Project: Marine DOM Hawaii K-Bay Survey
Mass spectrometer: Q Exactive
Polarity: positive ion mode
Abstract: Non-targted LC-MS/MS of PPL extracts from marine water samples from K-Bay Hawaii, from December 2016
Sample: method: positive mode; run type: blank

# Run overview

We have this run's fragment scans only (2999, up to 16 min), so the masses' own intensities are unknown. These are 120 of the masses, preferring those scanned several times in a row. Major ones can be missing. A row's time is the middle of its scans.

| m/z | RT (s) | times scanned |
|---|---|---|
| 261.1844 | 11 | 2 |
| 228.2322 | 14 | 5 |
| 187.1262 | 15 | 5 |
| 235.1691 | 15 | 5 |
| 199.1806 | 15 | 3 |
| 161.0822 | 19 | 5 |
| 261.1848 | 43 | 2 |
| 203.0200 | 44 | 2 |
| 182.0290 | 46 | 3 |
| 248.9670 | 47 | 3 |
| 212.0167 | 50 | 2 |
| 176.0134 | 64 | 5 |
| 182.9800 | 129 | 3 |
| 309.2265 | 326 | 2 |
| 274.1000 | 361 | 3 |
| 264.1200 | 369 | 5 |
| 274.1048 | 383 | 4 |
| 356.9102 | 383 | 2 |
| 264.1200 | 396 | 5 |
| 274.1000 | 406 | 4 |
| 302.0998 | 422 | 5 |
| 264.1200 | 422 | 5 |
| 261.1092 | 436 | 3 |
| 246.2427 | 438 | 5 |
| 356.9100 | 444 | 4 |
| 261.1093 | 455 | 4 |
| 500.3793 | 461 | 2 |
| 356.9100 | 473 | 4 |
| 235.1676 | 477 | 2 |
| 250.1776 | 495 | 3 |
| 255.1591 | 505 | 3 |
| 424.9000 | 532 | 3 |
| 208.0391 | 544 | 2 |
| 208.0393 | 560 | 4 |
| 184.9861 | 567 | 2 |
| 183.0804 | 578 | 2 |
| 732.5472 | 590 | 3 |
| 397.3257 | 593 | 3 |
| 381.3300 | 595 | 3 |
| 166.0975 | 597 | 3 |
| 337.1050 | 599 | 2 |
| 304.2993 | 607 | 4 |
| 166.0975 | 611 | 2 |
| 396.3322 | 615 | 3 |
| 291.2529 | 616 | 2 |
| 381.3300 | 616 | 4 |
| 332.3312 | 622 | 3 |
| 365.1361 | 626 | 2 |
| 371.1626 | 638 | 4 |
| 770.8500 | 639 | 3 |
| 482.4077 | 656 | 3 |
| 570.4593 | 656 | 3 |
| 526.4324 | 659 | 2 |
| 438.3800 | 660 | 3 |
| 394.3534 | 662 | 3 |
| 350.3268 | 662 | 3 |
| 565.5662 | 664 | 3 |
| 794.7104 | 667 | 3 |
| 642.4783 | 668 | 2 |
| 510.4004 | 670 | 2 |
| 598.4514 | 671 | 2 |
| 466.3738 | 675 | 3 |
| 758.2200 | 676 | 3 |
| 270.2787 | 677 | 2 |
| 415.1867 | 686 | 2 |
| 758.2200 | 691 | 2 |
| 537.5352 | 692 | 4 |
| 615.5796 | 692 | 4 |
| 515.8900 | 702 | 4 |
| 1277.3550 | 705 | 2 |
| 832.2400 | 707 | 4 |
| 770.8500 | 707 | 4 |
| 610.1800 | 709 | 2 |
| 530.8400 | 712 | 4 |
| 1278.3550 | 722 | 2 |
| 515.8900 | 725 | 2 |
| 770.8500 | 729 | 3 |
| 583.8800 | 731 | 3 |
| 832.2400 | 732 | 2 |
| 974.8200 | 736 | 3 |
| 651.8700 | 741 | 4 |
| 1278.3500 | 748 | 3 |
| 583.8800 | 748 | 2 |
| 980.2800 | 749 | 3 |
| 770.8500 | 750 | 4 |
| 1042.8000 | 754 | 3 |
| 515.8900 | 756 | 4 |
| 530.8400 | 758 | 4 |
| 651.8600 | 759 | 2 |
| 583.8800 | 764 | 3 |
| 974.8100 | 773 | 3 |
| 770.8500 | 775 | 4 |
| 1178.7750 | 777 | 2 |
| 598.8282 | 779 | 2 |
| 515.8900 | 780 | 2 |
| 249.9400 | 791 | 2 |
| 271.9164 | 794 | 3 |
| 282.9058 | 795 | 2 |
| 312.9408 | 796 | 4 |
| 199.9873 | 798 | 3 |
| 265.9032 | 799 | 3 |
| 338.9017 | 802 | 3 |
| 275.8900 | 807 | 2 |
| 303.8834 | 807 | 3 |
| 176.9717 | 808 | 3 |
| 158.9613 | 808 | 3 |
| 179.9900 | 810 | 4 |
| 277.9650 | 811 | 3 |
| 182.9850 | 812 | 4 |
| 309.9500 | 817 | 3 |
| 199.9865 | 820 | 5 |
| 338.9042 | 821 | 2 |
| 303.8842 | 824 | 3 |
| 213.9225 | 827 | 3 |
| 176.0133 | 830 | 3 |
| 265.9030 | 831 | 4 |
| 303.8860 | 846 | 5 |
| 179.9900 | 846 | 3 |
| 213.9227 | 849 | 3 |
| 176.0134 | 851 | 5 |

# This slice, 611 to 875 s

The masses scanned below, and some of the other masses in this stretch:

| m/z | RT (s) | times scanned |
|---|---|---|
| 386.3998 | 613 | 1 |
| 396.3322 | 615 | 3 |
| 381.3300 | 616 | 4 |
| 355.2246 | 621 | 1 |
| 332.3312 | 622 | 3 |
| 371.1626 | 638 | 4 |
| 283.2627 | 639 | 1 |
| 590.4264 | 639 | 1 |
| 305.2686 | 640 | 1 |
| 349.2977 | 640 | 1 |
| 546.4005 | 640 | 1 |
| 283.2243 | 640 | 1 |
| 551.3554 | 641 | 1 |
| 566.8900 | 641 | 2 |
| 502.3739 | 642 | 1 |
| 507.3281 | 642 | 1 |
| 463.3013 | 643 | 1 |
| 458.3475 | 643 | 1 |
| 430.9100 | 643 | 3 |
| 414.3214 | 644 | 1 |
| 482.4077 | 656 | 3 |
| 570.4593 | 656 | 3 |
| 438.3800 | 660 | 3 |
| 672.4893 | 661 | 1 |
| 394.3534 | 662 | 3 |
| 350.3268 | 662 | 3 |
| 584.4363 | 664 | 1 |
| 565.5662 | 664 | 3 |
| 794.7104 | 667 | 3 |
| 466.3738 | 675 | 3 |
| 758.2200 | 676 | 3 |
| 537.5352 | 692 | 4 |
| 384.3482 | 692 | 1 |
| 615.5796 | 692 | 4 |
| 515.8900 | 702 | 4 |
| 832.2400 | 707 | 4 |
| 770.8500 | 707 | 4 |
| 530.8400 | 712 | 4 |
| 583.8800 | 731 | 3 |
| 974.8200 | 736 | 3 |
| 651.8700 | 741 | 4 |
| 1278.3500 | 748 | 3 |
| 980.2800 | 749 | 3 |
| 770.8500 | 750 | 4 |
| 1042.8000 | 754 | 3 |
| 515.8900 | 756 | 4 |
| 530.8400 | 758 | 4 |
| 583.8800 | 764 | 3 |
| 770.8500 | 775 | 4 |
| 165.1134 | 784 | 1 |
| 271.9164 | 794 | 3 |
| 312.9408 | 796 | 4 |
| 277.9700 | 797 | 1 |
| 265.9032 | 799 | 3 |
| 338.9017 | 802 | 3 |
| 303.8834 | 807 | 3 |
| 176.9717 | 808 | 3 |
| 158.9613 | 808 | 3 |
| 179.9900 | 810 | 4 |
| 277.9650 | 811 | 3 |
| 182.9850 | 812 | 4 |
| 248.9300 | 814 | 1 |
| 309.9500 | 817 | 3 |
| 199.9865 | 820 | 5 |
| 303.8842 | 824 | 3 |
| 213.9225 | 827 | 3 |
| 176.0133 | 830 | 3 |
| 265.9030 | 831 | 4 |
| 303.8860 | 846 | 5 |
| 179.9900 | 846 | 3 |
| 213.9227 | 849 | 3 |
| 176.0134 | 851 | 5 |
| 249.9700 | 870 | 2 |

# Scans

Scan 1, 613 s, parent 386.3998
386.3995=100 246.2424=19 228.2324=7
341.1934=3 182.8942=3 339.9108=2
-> Ion formula C24H52NO2+; adduct and structure open. Confidence 0.95.
Fragment ions:
  m/z 228.2324 C14H30NO+
  m/z 246.2424 C14H32NO2+
  m/z 386.3995 precursor
Candidates for C24H52NO2 [M]+, with the chance of each:
  didecyl-(2,3-dihydroxypropyl)-methylazanium, CCCCCCCCCC[N+](C)(CCCCCCCCCC)CC(O)CO: 0.15
  other: 0.85

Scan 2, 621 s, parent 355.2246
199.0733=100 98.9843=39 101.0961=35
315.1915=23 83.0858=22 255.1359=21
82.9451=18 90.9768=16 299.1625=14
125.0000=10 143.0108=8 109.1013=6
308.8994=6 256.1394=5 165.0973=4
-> C16H36O6P+; most likely C16H35O6P as [M+H]+. No structure assigned. Confidence 0.96.
Fragment ions:
  m/z 83.0858 C6H11+
  m/z 98.9843 H4O4P+
  m/z 101.0961 C6H13O+
  m/z 109.1013 C8H13+
  m/z 125.0000 C2H6O4P+
  m/z 143.0108 C2H8O5P+
  m/z 199.0733 C6H16O5P+
  m/z 255.1359 C10H24O5P+
  m/z 299.1625 C12H28O6P+ loss of C4H8
  m/z 315.1915 C13H32O6P+ loss of C3H4
Candidates for C16H35O6P [M+H]+, with the chance of each:
  CCCCOCCOP(=O)(OCCCC)OCCOCCCC (in silico): 0.22
  other: 0.78

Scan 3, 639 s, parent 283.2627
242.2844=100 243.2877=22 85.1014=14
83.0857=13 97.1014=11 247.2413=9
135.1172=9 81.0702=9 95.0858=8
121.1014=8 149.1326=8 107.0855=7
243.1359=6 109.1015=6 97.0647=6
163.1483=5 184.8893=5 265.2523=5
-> C18H35O2+; most likely C18H34O2 as [M+H]+. No structure assigned. Much of the strong signal is not assigned to this ion.

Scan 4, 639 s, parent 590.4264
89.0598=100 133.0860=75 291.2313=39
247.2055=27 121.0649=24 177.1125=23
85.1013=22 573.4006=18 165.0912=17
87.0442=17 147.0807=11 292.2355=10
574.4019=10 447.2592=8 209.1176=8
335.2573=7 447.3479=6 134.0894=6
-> [M+NH4]+ of C31H56O9; a weak lead is CCCCCCCCCc1ccc(OCCOCCOCCOCCOCCOCCOCCOCCO)cc1 or something close to it. Confidence 0.52.
Fragment ions:
  m/z 85.1013 C6H13+
  m/z 87.0442 C4H7O2+
  m/z 121.0649 C8H9O+
  m/z 147.0807 C10H11O+
  m/z 165.0912 C10H13O2+
  m/z 209.1176 C12H17O3+
  m/z 247.2055 C17H27O+
  m/z 291.2313 C19H31O2+
  m/z 447.2592 C22H39O9+
  m/z 447.3479 C28H47O4+
  m/z 573.4006 C31H57O9+ loss of NH3
Candidates for C31H56O9 [M+NH4]+, with the chance of each:
  CCCCCCCCCc1ccc(OCCOCCOCCOCCOCCOCCOCCOCCO)cc1: 0.30
  CCCCCCC(C)(C)c1ccc(OCCOCCOCCOCCOCCOCCOCCOCCO)cc1: 0.20
  other: 0.50

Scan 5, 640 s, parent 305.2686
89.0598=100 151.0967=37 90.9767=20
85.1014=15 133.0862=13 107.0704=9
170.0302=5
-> [M+H]+ of C17H36O4; a weak lead is 2-[2-(2-undecoxyethoxy)ethoxy]ethanol, CCCCCCCCCCCOCCOCCOCCO or something close to it. Confidence 0.63.
Fragment ions:
  m/z 85.1014 C6H13+
  m/z 107.0704 C4H11O3+
  m/z 151.0967 C6H15O4+

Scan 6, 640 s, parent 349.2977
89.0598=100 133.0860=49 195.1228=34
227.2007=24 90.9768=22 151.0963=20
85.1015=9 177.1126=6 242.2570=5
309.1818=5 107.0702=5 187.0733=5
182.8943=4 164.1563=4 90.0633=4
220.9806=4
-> Unassigned.

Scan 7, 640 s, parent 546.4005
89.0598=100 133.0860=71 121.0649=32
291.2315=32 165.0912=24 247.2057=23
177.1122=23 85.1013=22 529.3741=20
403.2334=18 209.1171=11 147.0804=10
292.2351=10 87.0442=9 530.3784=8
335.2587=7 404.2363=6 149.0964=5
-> [M+NH4]+ of C29H52O8; a weak lead is CCCCCCCCCc1ccc(OCCOCCOCCOCCOCCOCCOCCO)cc1 or something close to it. Confidence 0.52.
Fragment ions:
  m/z 85.1013 C6H13+
  m/z 87.0442 C4H7O2+
  m/z 121.0649 C8H9O+
  m/z 147.0804 C10H11O+
  m/z 149.0964 C10H13O+
  m/z 165.0912 C10H13O2+
  m/z 209.1171 C12H17O3+
  m/z 247.2057 C17H27O+
  m/z 291.2315 C19H31O2+
  m/z 403.2334 C20H35O8+
  m/z 529.3741 C29H53O8+ loss of NH3
Candidates for C29H52O8 [M+NH4]+, with the chance of each:
  CCCCCCCCCc1ccc(OCCOCCOCCOCCOCCOCCOCCO)cc1: 0.22
  CCCCCCC(C)(C)c1ccc(OCCOCCOCCOCCOCCOCCOCCO)cc1: 0.18
  other: 0.60

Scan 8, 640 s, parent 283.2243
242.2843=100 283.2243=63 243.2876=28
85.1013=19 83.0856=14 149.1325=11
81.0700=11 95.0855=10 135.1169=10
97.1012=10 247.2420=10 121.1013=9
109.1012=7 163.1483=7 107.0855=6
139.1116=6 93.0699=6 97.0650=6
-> Tentative composition C15H32NaO3+. This ion alone may not settle the call.

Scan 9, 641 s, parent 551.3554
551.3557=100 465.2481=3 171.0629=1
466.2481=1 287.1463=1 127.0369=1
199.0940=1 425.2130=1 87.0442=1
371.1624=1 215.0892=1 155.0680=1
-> Appears at about the same time as scan 7, and together they fit one molecule, C29H52O8, as [M+NH4]+ there and [M+Na]+ here. That would make the ion C29H52NaO8+.
Fragment ions:
  m/z 87.0442 C4H7O2+
  m/z 127.0369 C4H8NaO3+
  m/z 155.0680 C6H12NaO3+
  m/z 171.0629 C6H12NaO4+
  m/z 199.0940 C8H16NaO4+
  m/z 215.0892 C8H16NaO5+
  m/z 287.1463 C12H24NaO6+
  m/z 425.2130 C20H34NaO8+
  m/z 465.2481 C23H38NaO8+ loss of C6H14
  m/z 551.3557 precursor
Candidates for C29H52O8 [M+Na]+, with the chance of each:
  CCCCCCC(C)(C)c1ccc(OCCOCCOCCOCCOCCOCCOCCO)cc1: 0.44
  CCC(C)(C)CC(C)(C)c1ccc(OCCOCCOCCOCCOCCOCCOCCO)cc1 (in silico): 0.03
  other: 0.53

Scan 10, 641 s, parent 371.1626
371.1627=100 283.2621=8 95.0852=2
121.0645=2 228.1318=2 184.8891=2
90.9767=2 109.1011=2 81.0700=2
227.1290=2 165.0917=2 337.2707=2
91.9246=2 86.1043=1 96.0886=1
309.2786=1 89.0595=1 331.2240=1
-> Unknown.

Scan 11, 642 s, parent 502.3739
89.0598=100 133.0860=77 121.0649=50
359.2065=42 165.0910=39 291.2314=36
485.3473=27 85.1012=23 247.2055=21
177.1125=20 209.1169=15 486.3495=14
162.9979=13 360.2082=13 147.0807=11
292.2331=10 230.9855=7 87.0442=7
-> C27H52NO7+; most likely C27H48O7 as [M+NH4]+. No structure assigned. Confidence 0.98.
Fragment ions:
  m/z 85.1012 C6H13+
  m/z 87.0442 C4H7O2+
  m/z 121.0649 C8H9O+
  m/z 147.0807 C10H11O+
  m/z 165.0910 C10H13O2+
  m/z 209.1169 C12H17O3+
  m/z 247.2055 C17H27O+
  m/z 359.2065 C18H31O7+
  m/z 485.3473 C27H49O7+ loss of NH3
Candidates for C27H48O7 [M+NH4]+, with the chance of each:
  CCCCCCC(C)(C)c1ccc(OCCOCCOCCOCCOCCOCCO)cc1: 0.21
  CCCCCCCCCc1ccc(OCCOCCOCCOCCOCCOCCO)cc1: 0.14
  other: 0.65

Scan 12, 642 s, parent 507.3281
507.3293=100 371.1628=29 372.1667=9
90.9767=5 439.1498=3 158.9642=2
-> Elutes with scan 11, and the two masses fit one molecule, C27H48O7, as [M+NH4]+ there and [M+Na]+ here. The ion is then C27H48NaO7+.

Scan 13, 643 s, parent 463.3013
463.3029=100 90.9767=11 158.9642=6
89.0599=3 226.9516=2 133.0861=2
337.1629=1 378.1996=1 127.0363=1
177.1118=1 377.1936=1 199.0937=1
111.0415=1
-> Ion formula C25H44NaO6+; adduct and structure open. This ion alone may not settle the call.

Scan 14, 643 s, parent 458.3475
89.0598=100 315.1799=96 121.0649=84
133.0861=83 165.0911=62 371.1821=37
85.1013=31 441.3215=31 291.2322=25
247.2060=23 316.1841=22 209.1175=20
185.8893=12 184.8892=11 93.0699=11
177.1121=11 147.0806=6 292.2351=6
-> C25H48NO6+; most likely C25H44O6 as [M+NH4]+. No structure assigned. Confidence 0.97.
Fragment ions:
  m/z 85.1013 C6H13+
  m/z 93.0699 C7H9+
  m/z 121.0649 C8H9O+
  m/z 147.0806 C10H11O+
  m/z 165.0911 C10H13O2+
  m/z 209.1175 C12H17O3+
  m/z 247.2060 C17H27O+
  m/z 315.1799 C16H27O6+
  m/z 441.3215 C25H45O6+ loss of NH3
Candidates for C25H44O6 [M+NH4]+, with the chance of each:
  CCCCCCC(C)(C)c1ccc(OCCOCCOCCOCCOCCO)cc1: 0.28
  CCCCCCCCCc1ccc(OCCOCCOCCOCCOCCO)cc1: 0.14
  other: 0.58

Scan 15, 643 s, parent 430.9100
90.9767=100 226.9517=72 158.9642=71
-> Reads as salt cluster ion. Confidence 0.80.

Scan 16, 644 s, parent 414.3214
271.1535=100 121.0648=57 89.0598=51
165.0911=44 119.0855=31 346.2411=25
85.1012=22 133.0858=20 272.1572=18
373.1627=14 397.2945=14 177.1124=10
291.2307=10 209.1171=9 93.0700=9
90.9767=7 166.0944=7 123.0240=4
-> C23H44NO5+; most likely C23H40O5 as [M+NH4]+. No structure assigned. Confidence 0.96.
Fragment ions:
  m/z 85.1012 C6H13+
  m/z 93.0700 C7H9+
  m/z 119.0855 C9H11+
  m/z 121.0648 C8H9O+
  m/z 165.0911 C10H13O2+
  m/z 209.1171 C12H17O3+
  m/z 271.1535 C14H23O5+
  m/z 397.2945 C23H41O5+ loss of NH3

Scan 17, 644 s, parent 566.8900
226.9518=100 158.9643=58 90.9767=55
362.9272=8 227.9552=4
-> Reads as salt cluster ion. Confidence 0.80.

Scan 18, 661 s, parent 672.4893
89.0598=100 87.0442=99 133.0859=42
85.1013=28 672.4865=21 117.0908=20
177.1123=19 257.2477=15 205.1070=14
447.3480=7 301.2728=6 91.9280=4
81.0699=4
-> C33H70NO12+; most likely C33H66O12 as [M+NH4]+. No structure assigned. Confidence 0.97.
Fragment ions:
  m/z 81.0699 C6H9+
  m/z 85.1013 C6H13+
  m/z 87.0442 C4H7O2+
  m/z 89.0598 C4H9O2+
  m/z 117.0908 C6H13O2+
  m/z 133.0859 C6H13O3+
  m/z 177.1123 C8H17O4+
  m/z 205.1070 C9H17O5+
  m/z 257.2477 C16H33O2+
  m/z 301.2728 C18H37O3+
  m/z 672.4865 precursor
Candidates for C33H66O12 [M+NH4]+, with the chance of each:
  CCCCCCCCCCCCOCCOCCOCCOCCOCCOCCOCCOCCOCCOCCC(=O)O: 0.15
  CCCCCCCCCCCCOCCOCCOCCOCCOCCOCCOCCOCCOCCOCC(=O)OC: 0.09
  CCCCCCCCCCCOCCOCCOCCOCCOCCOCCOCCOCCOCCOCCC(=O)OC (in silico): 0.07
  other: 0.69

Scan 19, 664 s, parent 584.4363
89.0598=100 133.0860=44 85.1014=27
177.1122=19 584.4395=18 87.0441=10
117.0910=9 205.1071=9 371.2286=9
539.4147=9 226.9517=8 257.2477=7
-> C29H62NO10+; most likely C29H58O10 as [M+NH4]+. No structure assigned. Confidence 0.95.
Fragment ions:
  m/z 85.1014 C6H13+
  m/z 87.0441 C4H7O2+
  m/z 89.0598 C4H9O2+
  m/z 117.0910 C6H13O2+
  m/z 133.0860 C6H13O3+
  m/z 177.1122 C8H17O4+
  m/z 205.1071 C9H17O5+
  m/z 257.2477 C16H33O2+
  m/z 371.2286 C16H35O9+
  m/z 539.4147 C28H59O9+ loss of CH3NO
  m/z 584.4395 precursor
Candidates for C29H58O10 [M+NH4]+, with the chance of each:
  CCCCCCCCCCCCOCCOCCOCCOCCOCCOCCOCCOCCOC=O (in silico): 0.12
  CCCCCCCCCCCCOCCOCCOCCOCCOCCOCCOCCOCCC(=O)O: 0.03
  other: 0.85

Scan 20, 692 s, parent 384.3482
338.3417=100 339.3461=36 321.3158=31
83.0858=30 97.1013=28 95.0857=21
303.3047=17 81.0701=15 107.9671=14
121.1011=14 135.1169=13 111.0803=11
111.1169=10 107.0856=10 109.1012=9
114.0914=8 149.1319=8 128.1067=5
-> C23H46NO3+; most likely C23H45NO3 as [M+H]+. No structure assigned. Confidence 0.98.
Fragment ions:
  m/z 81.0701 C6H9+
  m/z 83.0858 C6H11+
  m/z 95.0857 C7H11+
  m/z 97.1013 C7H13+
  m/z 107.0856 C8H11+
  m/z 109.1012 C8H13+
  m/z 111.0803 C7H11O+
  m/z 111.1169 C8H15+
  m/z 114.0914 C6H12NO+
  m/z 121.1011 C9H13+
  m/z 128.1067 C7H14NO+
  m/z 135.1169 C10H15+
  m/z 149.1319 C11H17+
  m/z 303.3047 C22H39+
  m/z 321.3158 C22H41O+ loss of CH5NO2
  m/z 338.3417 C22H44NO+ loss of CH2O2

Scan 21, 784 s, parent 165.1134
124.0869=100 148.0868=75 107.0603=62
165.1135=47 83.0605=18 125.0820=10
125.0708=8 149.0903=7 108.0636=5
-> Ion formula C8H13N4+; adduct and structure open. Confidence 1.00.
Fragment ions:
  m/z 83.0605 C4H7N2+ loss of C4H6N2
  m/z 107.0603 C6H7N2+ loss of C2H6N2
  m/z 124.0869 C6H10N3+ loss of C2H3N
  m/z 125.0820 C5H9N4+ loss of C3H4
  m/z 148.0868 C8H10N3+ loss of NH3
  m/z 165.1135 precursor

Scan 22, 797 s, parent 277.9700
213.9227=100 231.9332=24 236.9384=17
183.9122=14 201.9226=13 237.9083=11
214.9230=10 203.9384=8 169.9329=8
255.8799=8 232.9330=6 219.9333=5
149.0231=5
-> Reads as inorganic or metal-containing ion. Confidence 0.80.

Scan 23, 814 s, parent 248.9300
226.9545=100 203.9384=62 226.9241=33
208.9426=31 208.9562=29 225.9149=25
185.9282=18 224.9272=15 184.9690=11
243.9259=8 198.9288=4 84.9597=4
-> Reads as inorganic or metal-containing ion. Confidence 0.80.

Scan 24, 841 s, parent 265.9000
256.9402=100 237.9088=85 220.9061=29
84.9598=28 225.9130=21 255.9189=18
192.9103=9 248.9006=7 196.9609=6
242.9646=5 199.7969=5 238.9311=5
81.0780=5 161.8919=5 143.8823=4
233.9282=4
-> Reads as inorganic or metal-containing ion. Confidence 0.80.

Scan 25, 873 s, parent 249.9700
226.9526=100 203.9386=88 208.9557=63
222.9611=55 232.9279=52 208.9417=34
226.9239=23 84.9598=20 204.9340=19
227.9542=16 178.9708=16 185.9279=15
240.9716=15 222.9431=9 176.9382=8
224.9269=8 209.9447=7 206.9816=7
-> Reads as inorganic or metal-containing ion. Confidence 0.80.

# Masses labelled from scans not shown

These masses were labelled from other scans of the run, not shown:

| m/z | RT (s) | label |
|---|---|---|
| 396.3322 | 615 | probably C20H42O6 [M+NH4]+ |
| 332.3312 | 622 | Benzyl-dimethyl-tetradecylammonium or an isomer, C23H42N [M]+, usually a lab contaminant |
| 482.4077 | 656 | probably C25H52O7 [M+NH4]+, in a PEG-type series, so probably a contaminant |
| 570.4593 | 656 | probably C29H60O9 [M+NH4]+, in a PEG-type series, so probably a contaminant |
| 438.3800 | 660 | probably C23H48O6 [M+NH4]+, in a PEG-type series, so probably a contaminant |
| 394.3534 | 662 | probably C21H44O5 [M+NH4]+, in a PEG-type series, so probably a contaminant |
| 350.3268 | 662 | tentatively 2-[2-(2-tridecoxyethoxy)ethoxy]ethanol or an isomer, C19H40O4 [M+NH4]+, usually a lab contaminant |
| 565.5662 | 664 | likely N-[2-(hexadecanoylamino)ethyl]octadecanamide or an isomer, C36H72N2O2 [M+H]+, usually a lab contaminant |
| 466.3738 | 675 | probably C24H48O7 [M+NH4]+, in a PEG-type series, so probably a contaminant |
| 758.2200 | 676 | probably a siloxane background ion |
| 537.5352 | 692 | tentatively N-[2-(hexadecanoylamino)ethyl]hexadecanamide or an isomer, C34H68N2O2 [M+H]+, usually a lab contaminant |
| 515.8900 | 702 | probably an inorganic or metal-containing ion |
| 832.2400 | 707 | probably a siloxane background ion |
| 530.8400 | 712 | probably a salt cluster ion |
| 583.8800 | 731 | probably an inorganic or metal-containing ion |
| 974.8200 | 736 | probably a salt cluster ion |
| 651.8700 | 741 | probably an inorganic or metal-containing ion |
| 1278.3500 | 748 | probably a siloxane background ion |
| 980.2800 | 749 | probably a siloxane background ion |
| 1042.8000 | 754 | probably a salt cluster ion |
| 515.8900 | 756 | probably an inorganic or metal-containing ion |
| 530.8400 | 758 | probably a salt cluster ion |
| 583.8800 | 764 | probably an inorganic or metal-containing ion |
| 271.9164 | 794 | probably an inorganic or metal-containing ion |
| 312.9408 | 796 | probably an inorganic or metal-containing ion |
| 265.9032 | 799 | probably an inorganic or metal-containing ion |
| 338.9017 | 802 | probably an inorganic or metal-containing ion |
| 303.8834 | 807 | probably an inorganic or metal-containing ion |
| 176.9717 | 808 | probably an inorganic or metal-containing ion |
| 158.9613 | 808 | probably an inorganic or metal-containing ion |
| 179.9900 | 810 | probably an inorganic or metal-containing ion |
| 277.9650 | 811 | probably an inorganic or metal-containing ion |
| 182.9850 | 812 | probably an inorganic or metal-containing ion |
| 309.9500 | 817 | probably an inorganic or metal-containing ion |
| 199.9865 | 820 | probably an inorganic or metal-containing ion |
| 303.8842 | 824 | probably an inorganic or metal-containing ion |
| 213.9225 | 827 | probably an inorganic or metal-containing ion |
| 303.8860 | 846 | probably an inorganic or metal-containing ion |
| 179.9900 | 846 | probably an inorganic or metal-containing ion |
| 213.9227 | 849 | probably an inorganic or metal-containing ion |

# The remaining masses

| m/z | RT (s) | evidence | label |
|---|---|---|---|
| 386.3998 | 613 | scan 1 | C24H52NO2+ |
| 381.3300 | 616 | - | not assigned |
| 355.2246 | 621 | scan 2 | probably C16H35O6P [M+H]+ |
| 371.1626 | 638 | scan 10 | not assigned |
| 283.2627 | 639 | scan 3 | probably C18H34O2 [M+H]+ (the spectrum may be mixed) |
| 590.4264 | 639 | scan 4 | tentatively CCCCCCCCCc1ccc(OCCOCCOCCOCCOCCOCCOCCOCCO)cc1 or an isomer, C31H56O9 [M+NH4]+, usually a lab contaminant |
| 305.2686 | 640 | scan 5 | tentatively 2-[2-(2-undecoxyethoxy)ethoxy]ethanol or an isomer, C17H36O4 [M+H]+, usually a lab contaminant |
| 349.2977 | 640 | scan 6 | not assigned |
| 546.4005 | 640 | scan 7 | tentatively CCCCCCCCCc1ccc(OCCOCCOCCOCCOCCOCCOCCO)cc1 or an isomer, C29H52O8 [M+NH4]+, usually a lab contaminant |
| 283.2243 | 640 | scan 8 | tentatively C15H32NaO3+ |
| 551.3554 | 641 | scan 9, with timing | probably [M+Na]+ of the molecule that gives 546.4005 (tentatively CCCCCCCCCc1ccc(OCCOCCOCCOCCOCCOCCOCCO)cc1 or an isomer), usually a lab contaminant |
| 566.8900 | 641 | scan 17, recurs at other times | probably a salt cluster ion (perhaps background, or a peak's tail) |
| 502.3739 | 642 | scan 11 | probably C27H48O7 [M+NH4]+, in a PEG-type series, so probably a contaminant |
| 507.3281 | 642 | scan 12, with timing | probably [M+Na]+ of the molecule that gives 502.3739 (C27H48O7), in a PEG-type series, so probably a contaminant |
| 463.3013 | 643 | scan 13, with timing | probably [M+Na]+ of the molecule that gives 458.3475 (C25H44O6), in a PEG-type series, so probably a contaminant |
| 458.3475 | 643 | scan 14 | probably C25H44O6 [M+NH4]+, in a PEG-type series, so probably a contaminant |
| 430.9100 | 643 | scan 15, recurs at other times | probably a salt cluster ion (perhaps background, or a peak's tail) |
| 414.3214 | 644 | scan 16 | probably C23H40O5 [M+NH4]+, in a PEG-type series, so probably a contaminant |
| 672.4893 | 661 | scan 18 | probably C33H66O12 [M+NH4]+ |
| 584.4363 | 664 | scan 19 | probably C29H58O10 [M+NH4]+ |
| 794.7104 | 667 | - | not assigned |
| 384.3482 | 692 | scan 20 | probably C23H45NO3 [M+H]+ |
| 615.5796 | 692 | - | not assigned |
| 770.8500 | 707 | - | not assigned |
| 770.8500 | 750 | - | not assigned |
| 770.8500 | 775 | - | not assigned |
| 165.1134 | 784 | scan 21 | C8H13N4+ |
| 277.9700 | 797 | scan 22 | probably an inorganic or metal-containing ion |
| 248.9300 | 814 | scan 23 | probably an inorganic or metal-containing ion |
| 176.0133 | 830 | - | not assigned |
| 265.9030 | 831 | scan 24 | probably an inorganic or metal-containing ion |
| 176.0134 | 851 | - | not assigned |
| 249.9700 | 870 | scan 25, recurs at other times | probably an inorganic or metal-containing ion (perhaps background, or a peak's tail) |

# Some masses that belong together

- At 640 s, 2 masses probably come from one molecule, tentatively CCCCCCCCCc1ccc(OCCOCCOCCOCCOCCOCCOCCO)cc1 or an isomer (C29H52O8), usually a lab contaminant: 546.4005 [M+NH4]+ and 551.3554 [M+Na]+.
- At 642 s, 2 masses probably come from one molecule, C27H48O7, in a PEG-type series, so probably a contaminant: 502.3739 [M+NH4]+ and 507.3281 [M+Na]+.
- At 643 s, 2 masses probably come from one molecule, C25H44O6, in a PEG-type series, so probably a contaminant: 458.3475 [M+NH4]+ and 463.3013 [M+Na]+.